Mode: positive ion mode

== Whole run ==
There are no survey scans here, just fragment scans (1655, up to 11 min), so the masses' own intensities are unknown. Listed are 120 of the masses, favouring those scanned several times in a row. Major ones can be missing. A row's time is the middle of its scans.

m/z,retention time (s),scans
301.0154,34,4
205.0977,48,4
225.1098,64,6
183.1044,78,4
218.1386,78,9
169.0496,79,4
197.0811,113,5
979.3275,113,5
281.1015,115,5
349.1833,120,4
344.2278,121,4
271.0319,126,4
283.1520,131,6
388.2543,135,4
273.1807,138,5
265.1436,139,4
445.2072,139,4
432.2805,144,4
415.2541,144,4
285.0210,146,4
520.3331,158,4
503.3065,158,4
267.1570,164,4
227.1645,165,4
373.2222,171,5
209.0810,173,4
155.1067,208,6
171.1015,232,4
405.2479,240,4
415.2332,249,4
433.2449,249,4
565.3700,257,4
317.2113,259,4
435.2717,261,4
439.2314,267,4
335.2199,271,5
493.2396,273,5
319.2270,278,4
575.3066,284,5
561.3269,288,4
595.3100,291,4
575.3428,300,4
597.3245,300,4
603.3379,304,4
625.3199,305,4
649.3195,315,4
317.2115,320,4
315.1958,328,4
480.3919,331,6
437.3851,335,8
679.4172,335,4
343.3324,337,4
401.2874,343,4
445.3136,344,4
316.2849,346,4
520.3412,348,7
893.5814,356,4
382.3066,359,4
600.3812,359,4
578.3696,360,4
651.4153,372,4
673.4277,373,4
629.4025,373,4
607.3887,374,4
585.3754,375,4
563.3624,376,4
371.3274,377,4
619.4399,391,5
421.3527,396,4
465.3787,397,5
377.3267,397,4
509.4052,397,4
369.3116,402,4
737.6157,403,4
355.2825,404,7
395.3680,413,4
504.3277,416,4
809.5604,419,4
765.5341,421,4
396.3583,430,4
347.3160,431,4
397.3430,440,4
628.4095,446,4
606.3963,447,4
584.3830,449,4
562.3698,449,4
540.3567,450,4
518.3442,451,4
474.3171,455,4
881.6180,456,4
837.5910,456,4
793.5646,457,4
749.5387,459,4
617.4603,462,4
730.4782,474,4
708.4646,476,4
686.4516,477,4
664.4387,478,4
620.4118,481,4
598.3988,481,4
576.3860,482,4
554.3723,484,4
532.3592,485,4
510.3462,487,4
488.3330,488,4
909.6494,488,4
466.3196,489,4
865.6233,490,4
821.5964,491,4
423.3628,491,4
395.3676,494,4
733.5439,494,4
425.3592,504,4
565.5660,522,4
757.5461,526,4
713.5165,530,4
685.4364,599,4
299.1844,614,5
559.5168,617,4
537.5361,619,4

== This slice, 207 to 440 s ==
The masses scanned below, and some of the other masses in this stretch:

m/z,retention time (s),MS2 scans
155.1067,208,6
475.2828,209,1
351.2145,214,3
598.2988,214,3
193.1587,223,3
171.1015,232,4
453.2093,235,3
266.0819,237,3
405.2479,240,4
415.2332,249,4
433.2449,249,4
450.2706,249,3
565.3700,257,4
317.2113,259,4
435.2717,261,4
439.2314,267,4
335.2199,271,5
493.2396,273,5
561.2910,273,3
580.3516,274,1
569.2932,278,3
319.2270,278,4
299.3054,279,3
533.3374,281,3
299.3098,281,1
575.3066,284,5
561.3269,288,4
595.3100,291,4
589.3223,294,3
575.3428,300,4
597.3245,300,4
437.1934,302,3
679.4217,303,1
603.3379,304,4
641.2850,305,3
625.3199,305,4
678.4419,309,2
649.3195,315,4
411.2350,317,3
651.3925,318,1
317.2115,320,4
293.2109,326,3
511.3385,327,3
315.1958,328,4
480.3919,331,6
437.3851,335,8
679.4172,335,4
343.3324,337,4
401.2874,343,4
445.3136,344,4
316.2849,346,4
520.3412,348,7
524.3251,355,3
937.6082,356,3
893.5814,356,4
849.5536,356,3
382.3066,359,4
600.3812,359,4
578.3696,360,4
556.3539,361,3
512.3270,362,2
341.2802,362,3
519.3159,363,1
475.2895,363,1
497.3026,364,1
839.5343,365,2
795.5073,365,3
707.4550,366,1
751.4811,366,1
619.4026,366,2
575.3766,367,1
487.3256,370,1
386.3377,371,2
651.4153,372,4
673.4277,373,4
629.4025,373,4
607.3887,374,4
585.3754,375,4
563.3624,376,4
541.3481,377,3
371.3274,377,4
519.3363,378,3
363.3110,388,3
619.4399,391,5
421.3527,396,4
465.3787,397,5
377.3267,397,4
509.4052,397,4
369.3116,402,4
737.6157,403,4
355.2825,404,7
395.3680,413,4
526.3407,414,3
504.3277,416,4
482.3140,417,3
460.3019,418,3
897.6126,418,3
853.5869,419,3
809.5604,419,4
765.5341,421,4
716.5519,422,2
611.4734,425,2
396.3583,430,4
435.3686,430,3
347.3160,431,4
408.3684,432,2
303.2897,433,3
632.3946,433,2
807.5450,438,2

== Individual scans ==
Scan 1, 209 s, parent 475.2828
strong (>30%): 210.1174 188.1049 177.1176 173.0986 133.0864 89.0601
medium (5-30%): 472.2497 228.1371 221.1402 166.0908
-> Small ions: 133.0864 C6H13O3+, 89.0601 C4H9O2+. Often a marker: 133.0864 (polyethylene glycol unit), 89.0601 (polyethylene glycol unit); isomers are possible.

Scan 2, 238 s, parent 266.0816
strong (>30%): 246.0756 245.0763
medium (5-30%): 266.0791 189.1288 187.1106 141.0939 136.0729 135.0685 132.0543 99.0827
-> Neutral losses: HF to 246.0756.

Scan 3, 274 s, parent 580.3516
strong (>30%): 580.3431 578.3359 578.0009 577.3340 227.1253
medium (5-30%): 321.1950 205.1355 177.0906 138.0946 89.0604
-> Unassigned.

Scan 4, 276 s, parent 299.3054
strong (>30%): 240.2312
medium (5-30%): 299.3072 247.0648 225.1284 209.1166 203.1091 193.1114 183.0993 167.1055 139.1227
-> Neutral losses: C3H9N to 240.2312. Ion formula probably C18H39N2O+.

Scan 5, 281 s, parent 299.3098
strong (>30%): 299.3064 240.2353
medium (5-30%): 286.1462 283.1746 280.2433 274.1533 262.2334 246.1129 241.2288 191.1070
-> Neutral losses: C3H9N to 240.2353.

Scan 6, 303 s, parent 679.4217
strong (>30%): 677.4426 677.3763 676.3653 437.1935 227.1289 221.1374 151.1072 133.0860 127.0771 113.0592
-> Small ions: 151.1072 C5H15N2O3+, 133.0860 C6H13O3+. Often a marker: 133.0860 (polyethylene glycol unit); isomers are possible.

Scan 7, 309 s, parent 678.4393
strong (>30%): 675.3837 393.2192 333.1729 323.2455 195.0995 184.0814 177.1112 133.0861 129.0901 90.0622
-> Small ions: 133.0861 C6H13O3+. Often a marker: 133.0861 (polyethylene glycol unit); isomers are possible.

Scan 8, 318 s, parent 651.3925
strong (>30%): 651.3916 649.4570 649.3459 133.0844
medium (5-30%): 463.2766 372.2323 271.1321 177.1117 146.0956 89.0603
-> Ion formula probably C30H60NaO13+. This ion alone may not settle the call. Some main peaks are unassigned, so the spectrum may be mixed.

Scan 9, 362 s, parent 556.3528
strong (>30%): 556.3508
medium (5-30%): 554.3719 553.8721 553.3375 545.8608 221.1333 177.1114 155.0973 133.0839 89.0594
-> Small ions: 89.0594 C4H9O2+. Often a marker: 89.0594 (polyethylene glycol unit); isomers are possible.

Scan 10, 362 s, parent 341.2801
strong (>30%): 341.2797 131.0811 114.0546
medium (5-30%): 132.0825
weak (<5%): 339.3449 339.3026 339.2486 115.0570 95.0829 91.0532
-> Likely formula C19H36N2O3 ([M+H]+, ion C19H37N2O3+). This scan alone may not settle the call.

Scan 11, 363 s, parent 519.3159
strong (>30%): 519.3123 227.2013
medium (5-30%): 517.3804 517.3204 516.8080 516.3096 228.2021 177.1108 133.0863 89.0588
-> Small ions: 133.0863 C6H13O3+. Often a marker: 133.0863 (polyethylene glycol unit); isomers are possible.

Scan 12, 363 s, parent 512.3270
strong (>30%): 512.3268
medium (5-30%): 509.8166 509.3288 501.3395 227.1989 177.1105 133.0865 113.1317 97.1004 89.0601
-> Small ions: 133.0865 C6H13O3+, 113.1317 C8H17+, 97.1004 C7H13+, 89.0601 C4H9O2+. Often a marker: 133.0865 (polyethylene glycol unit), 89.0601 (polyethylene glycol unit); isomers are possible.

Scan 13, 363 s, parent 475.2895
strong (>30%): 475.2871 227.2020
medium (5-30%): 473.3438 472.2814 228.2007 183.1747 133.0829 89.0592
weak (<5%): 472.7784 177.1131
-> Small ions: 89.0592 C4H9O2+. Often a marker: 89.0592 (polyethylene glycol unit); isomers are possible.

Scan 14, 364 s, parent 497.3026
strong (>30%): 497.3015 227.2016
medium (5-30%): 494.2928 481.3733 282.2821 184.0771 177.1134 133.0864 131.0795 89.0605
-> Small ions: 133.0864 C6H13O3+. Often a marker: 133.0864 (polyethylene glycol unit); isomers are possible.

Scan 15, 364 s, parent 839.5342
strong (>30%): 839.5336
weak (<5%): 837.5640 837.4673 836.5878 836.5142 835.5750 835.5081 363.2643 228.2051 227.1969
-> Ion formula probably C40H80NaO16+. This ion alone may not settle the call.

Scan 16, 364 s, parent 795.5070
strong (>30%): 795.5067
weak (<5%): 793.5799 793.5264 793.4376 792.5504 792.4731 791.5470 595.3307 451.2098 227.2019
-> Ion formula C38H76NaO15+; adduct and structure open. This ion alone may not settle the call.

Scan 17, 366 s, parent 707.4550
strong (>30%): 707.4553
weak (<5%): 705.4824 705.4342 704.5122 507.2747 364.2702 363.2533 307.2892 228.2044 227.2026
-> Ion formula probably C34H68NaO13+. This scan alone may not settle the call.

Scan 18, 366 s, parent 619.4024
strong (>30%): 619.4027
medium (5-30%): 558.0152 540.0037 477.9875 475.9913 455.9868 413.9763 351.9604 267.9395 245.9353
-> Ion formula probably C30H60NaO11+. This scan alone may not settle the call.

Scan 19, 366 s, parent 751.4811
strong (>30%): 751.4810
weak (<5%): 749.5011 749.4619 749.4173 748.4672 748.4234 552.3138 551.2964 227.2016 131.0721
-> Ion formula probably C36H72NaO14+.

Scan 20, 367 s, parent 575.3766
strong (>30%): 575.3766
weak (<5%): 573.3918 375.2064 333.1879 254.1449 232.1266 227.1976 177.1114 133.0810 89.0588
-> Ion formula probably C28H56NaO10+.

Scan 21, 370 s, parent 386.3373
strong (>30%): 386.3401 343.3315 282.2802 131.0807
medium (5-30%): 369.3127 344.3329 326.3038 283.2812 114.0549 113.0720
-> Neutral losses: HNCO to 343.3315. Small ions: 131.0807 C5H11N2O2+, 114.0549 C5H8NO2+. Candidate ion formulas, none certain: C21H44N3O3+ 0.91. If right, neutral C21H43N3O3, [M+H]+.

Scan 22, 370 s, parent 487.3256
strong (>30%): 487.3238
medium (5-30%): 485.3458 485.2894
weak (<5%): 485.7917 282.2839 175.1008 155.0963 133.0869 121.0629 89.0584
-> Ion formula probably C24H48NaO8+. This ion alone may not settle the call.

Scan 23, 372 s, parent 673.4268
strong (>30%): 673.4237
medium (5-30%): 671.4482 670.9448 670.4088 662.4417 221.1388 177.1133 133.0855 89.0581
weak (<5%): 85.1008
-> Small ions: 85.1008 C6H13+.

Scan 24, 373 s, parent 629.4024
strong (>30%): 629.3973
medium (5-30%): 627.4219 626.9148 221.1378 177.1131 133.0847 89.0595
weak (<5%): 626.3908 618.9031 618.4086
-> Small ions: 89.0595 C4H9O2+. Often a marker: 89.0595 (polyethylene glycol unit); isomers are possible.

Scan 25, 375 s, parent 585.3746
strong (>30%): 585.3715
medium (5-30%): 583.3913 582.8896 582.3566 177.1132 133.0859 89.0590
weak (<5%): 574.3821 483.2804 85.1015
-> Small ions: 133.0859 C6H13O3+, 89.0590 C4H9O2+, 85.1015 C6H13+. Often a marker: 133.0859 (polyethylene glycol unit), 89.0590 (polyethylene glycol unit); isomers are possible.

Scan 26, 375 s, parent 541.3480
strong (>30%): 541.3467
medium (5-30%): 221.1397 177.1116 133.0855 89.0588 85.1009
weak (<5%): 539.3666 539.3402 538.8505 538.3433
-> Small ions: 85.1009 C6H13+.

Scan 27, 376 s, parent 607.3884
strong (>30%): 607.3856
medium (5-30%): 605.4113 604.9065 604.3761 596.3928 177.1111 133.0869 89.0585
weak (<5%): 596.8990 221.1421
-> Not annotated.

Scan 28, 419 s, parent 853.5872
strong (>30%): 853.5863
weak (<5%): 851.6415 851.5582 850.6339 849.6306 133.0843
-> Ion formula probably C42H86NaO15+. This ion alone may not settle the call.

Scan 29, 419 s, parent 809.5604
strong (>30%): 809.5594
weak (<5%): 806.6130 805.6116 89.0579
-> Ion formula probably C40H82NaO14+. This ion alone may not settle the call.

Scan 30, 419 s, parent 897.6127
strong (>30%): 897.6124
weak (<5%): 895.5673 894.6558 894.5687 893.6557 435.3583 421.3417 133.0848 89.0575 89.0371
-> Ion formula probably C44H90NaO16+. This ion alone may not settle the call.

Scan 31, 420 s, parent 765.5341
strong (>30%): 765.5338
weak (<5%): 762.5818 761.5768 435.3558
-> Ion formula probably C38H78NaO13+. This ion alone may not settle the call.

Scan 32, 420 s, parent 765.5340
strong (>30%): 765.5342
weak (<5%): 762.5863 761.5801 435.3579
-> Ion formula probably C38H78NaO13+. This ion alone may not settle the call.

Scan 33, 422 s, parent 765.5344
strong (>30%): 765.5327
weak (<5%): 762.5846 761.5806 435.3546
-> Ion formula probably C38H78NaO13+. This ion alone may not settle the call.

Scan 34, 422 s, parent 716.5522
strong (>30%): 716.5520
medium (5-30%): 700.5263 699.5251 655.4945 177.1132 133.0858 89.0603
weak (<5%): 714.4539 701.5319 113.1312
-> Neutral losses: NH3 to 699.5251. Ion formula probably C36H78NO12+. This scan alone may not settle the call.
Structure candidates for C36H74O12 [M+NH4]+, most likely first: 0.14 CCCCCCCCCCCCCCOCCOCCOCCOCCOCCOCCOCCOCCOCCOCCOCCO | 0.86 not listed

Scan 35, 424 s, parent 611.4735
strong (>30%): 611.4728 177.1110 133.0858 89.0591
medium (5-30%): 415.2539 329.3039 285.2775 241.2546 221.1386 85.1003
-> Likely CCCCCCCCCCCCCCOCCOCCOCCOCCOCCOCCOCCOCCOCCO or a close isomer (C32H66O10, [M+H]+). Likely class: Organooxygen compounds.

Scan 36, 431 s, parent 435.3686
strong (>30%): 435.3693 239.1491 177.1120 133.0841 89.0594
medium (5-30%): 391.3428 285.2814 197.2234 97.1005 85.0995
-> Likely formula C24H50O6 ([M+H]+, ion C24H51O6+). This scan alone may not settle the call.
Structure candidates for C24H50O6 [M+H]+, most likely first: 0.34 CCCCCCCCCCCCCCOCCOCCOCCOCCOCCO | 0.17 CCCCCCCCOCCOCCOCCOCCOCCOCCCCCC | 0.05 CCCCCCCCCCOCCOCCOCCOCCOCCOCCCC | 0.05 CCCCCCCOCCOCCOCCOCCOCCOCCCCCCC | 0.39 not listed

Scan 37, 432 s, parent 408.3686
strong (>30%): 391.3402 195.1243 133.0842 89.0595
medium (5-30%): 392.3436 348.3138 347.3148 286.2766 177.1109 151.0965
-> Tentatively 2-[2-[2-(2-tetradecoxyethoxy)ethoxy]ethoxy]ethanol, CCCCCCCCCCCCCCOCCOCCOCCOCCO or a related isomer (C22H46O5, [M+NH4]+). Likely class: Organooxygen compounds. This scan alone may not settle the call.

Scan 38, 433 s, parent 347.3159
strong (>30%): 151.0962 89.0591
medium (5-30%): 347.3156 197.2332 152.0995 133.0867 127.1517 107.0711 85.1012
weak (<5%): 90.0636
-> Likely formula C20H42O4 ([M+H]+, ion C20H43O4+). This scan alone may not settle the call.
Structure candidates for C20H42O4 [M+H]+, most likely first: 0.35 2-[2-(2-tetradecoxyethoxy)ethoxy]ethanol, CCCCCCCCCCCCCCOCCOCCOCCO | 0.03 1-[2-[2-(2-hexoxyethoxy)ethoxy]ethoxy]octane, CCCCCCCCOCCOCCOCCOCCCCCC | 0.62 not listed

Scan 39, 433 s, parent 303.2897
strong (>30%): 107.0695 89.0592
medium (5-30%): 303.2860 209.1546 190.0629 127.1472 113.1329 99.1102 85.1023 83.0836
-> Tentatively 2-(2-tetradecoxyethoxy)ethanol, CCCCCCCCCCCCCCOCCOCCO or a related isomer (C18H38O3, [M+H]+).

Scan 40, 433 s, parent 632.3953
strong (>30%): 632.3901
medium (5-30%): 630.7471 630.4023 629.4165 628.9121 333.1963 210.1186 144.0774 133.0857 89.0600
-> Small ions: 133.0857 C6H13O3+, 89.0600 C4H9O2+. Often a marker: 133.0857 (polyethylene glycol unit), 89.0600 (polyethylene glycol unit); isomers are possible.

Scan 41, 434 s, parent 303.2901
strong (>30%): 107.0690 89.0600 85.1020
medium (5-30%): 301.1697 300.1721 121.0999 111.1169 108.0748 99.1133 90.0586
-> Ion formula probably C18H39O3+. This scan alone may not settle the call.

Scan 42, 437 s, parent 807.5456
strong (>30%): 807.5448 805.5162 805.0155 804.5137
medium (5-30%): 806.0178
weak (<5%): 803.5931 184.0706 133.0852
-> Ion formula probably C40H80NaO14+. This ion alone may not settle the call.

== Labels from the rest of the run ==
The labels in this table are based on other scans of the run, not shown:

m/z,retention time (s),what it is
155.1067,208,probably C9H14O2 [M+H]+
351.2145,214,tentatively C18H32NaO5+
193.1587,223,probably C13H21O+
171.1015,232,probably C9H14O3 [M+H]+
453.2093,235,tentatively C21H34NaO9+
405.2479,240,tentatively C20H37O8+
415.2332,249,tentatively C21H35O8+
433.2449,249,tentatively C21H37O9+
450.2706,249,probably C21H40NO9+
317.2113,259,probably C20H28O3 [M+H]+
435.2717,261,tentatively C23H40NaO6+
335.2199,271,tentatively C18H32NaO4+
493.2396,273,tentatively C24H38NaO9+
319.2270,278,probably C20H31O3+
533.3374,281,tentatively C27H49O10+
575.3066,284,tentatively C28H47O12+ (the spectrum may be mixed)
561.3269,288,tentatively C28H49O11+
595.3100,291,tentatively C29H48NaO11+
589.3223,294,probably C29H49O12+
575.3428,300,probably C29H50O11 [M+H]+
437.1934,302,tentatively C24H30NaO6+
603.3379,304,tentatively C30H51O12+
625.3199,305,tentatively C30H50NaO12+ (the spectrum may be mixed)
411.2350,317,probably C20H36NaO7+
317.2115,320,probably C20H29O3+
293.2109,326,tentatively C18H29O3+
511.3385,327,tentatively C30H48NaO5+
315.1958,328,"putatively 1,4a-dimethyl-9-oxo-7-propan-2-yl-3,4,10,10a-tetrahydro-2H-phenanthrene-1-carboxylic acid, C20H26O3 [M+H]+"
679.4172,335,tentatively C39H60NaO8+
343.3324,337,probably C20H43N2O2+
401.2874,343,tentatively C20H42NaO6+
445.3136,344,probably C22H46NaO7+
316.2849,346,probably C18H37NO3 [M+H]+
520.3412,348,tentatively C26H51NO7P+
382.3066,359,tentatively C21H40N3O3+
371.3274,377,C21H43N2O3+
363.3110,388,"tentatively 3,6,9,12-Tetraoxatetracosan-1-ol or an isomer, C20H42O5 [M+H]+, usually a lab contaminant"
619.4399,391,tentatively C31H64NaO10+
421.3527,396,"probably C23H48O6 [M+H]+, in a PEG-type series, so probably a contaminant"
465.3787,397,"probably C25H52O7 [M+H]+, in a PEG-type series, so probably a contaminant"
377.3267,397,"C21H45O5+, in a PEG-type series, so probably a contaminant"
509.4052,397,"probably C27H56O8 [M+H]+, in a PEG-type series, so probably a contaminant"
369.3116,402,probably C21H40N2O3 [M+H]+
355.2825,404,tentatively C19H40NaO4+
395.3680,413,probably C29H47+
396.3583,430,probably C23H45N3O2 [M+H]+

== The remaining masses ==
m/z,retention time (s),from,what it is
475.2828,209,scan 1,unlabelled
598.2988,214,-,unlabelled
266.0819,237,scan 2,unlabelled
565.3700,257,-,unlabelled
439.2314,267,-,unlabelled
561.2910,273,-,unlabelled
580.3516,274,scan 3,unlabelled
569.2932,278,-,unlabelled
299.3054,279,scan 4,tentatively C18H39N2O+
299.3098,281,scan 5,unlabelled
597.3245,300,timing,probably [M+Na]+ of the molecule that gives 575.3428 (C29H50O11)
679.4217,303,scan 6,unlabelled
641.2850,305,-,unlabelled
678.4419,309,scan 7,unlabelled
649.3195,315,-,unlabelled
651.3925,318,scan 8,tentatively C30H60NaO13+ (the spectrum may be mixed)
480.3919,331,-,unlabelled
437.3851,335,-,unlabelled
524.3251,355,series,"probably a PEG-type polymer or detergent, in a series 44.026 Da apart in neutral mass"
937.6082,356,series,"probably a PEG-type polymer or detergent, in a series 44.026 Da apart in neutral mass"
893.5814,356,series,"probably a PEG-type polymer or detergent, in a series 44.026 Da apart in neutral mass"
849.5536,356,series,"probably a PEG-type polymer or detergent, in a series 44.026 Da apart in neutral mass"
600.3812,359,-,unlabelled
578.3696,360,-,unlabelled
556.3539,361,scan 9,unlabelled
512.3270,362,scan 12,unlabelled
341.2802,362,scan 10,probably C19H36N2O3 [M+H]+
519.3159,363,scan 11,unlabelled
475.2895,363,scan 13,unlabelled
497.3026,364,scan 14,unlabelled
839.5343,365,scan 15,tentatively C40H80NaO16+
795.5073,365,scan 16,probably C38H76NaO15+
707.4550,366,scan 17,tentatively C34H68NaO13+
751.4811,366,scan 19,tentatively C36H72NaO14+
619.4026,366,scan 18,tentatively C30H60NaO11+
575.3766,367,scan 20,tentatively C28H56NaO10+
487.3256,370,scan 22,tentatively C24H48NaO8+
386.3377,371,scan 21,unlabelled
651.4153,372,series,"probably a PEG-type polymer or detergent, in a series 44.026 Da apart in neutral mass"
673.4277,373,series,"probably a PEG-type polymer or detergent, in a series 44.026 Da apart in neutral mass"
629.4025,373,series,"probably a PEG-type polymer or detergent, in a series 44.026 Da apart in neutral mass"
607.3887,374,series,"probably a PEG-type polymer or detergent, in a series 44.026 Da apart in neutral mass"
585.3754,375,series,"probably a PEG-type polymer or detergent, in a series 44.026 Da apart in neutral mass"
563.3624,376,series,"probably a PEG-type polymer or detergent, in a series 44.026 Da apart in neutral mass"
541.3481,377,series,"probably a PEG-type polymer or detergent, in a series 44.026 Da apart in neutral mass"
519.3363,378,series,"probably a PEG-type polymer or detergent, in a series 44.026 Da apart in neutral mass"
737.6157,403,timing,probably [2M+H]+ of the molecule that gives 369.3116 (C21H40N2O3)
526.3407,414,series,"probably a PEG-type polymer or detergent, in a series 44.026 Da apart in neutral mass"
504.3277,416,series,"probably a PEG-type polymer or detergent, in a series 44.026 Da apart in neutral mass"
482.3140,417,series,"probably a PEG-type polymer or detergent, in a series 44.026 Da apart in neutral mass"
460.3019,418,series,"probably a PEG-type polymer or detergent, in a series 44.026 Da apart in neutral mass"
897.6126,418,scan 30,tentatively C44H90NaO16+
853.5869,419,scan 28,tentatively C42H86NaO15+
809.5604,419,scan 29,tentatively C40H82NaO14+
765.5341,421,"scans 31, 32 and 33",tentatively C38H78NaO13+
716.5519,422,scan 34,tentatively C36H78NO12+
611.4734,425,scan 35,"likely CCCCCCCCCCCCCCOCCOCCOCCOCCOCCOCCOCCOCCOCCO or an isomer, C32H66O10 [M+H]+, usually a lab contaminant"
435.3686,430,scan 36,"probably C24H50O6 [M+H]+, in a PEG-type series, so probably a contaminant"
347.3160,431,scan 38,probably C20H42O4 [M+H]+
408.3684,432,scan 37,"tentatively 2-[2-[2-(2-tetradecoxyethoxy)ethoxy]ethoxy]ethanol or an isomer, C22H46O5 [M+NH4]+, usually a lab contaminant"
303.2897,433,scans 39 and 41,"tentatively 2-(2-tetradecoxyethoxy)ethanol or an isomer, C18H38O3 [M+H]+, usually a lab contaminant"
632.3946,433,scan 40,unlabelled
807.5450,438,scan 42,tentatively C40H80NaO14+

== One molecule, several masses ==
- At 300 s, 2 masses probably come from one molecule, C29H50O11: 575.3428 [M+H]+ and 597.3245 [M+Na]+.
- At 402 s, 2 masses probably come from one molecule, C21H40N2O3: 369.3116 [M+H]+ and 737.6157 [2M+H]+.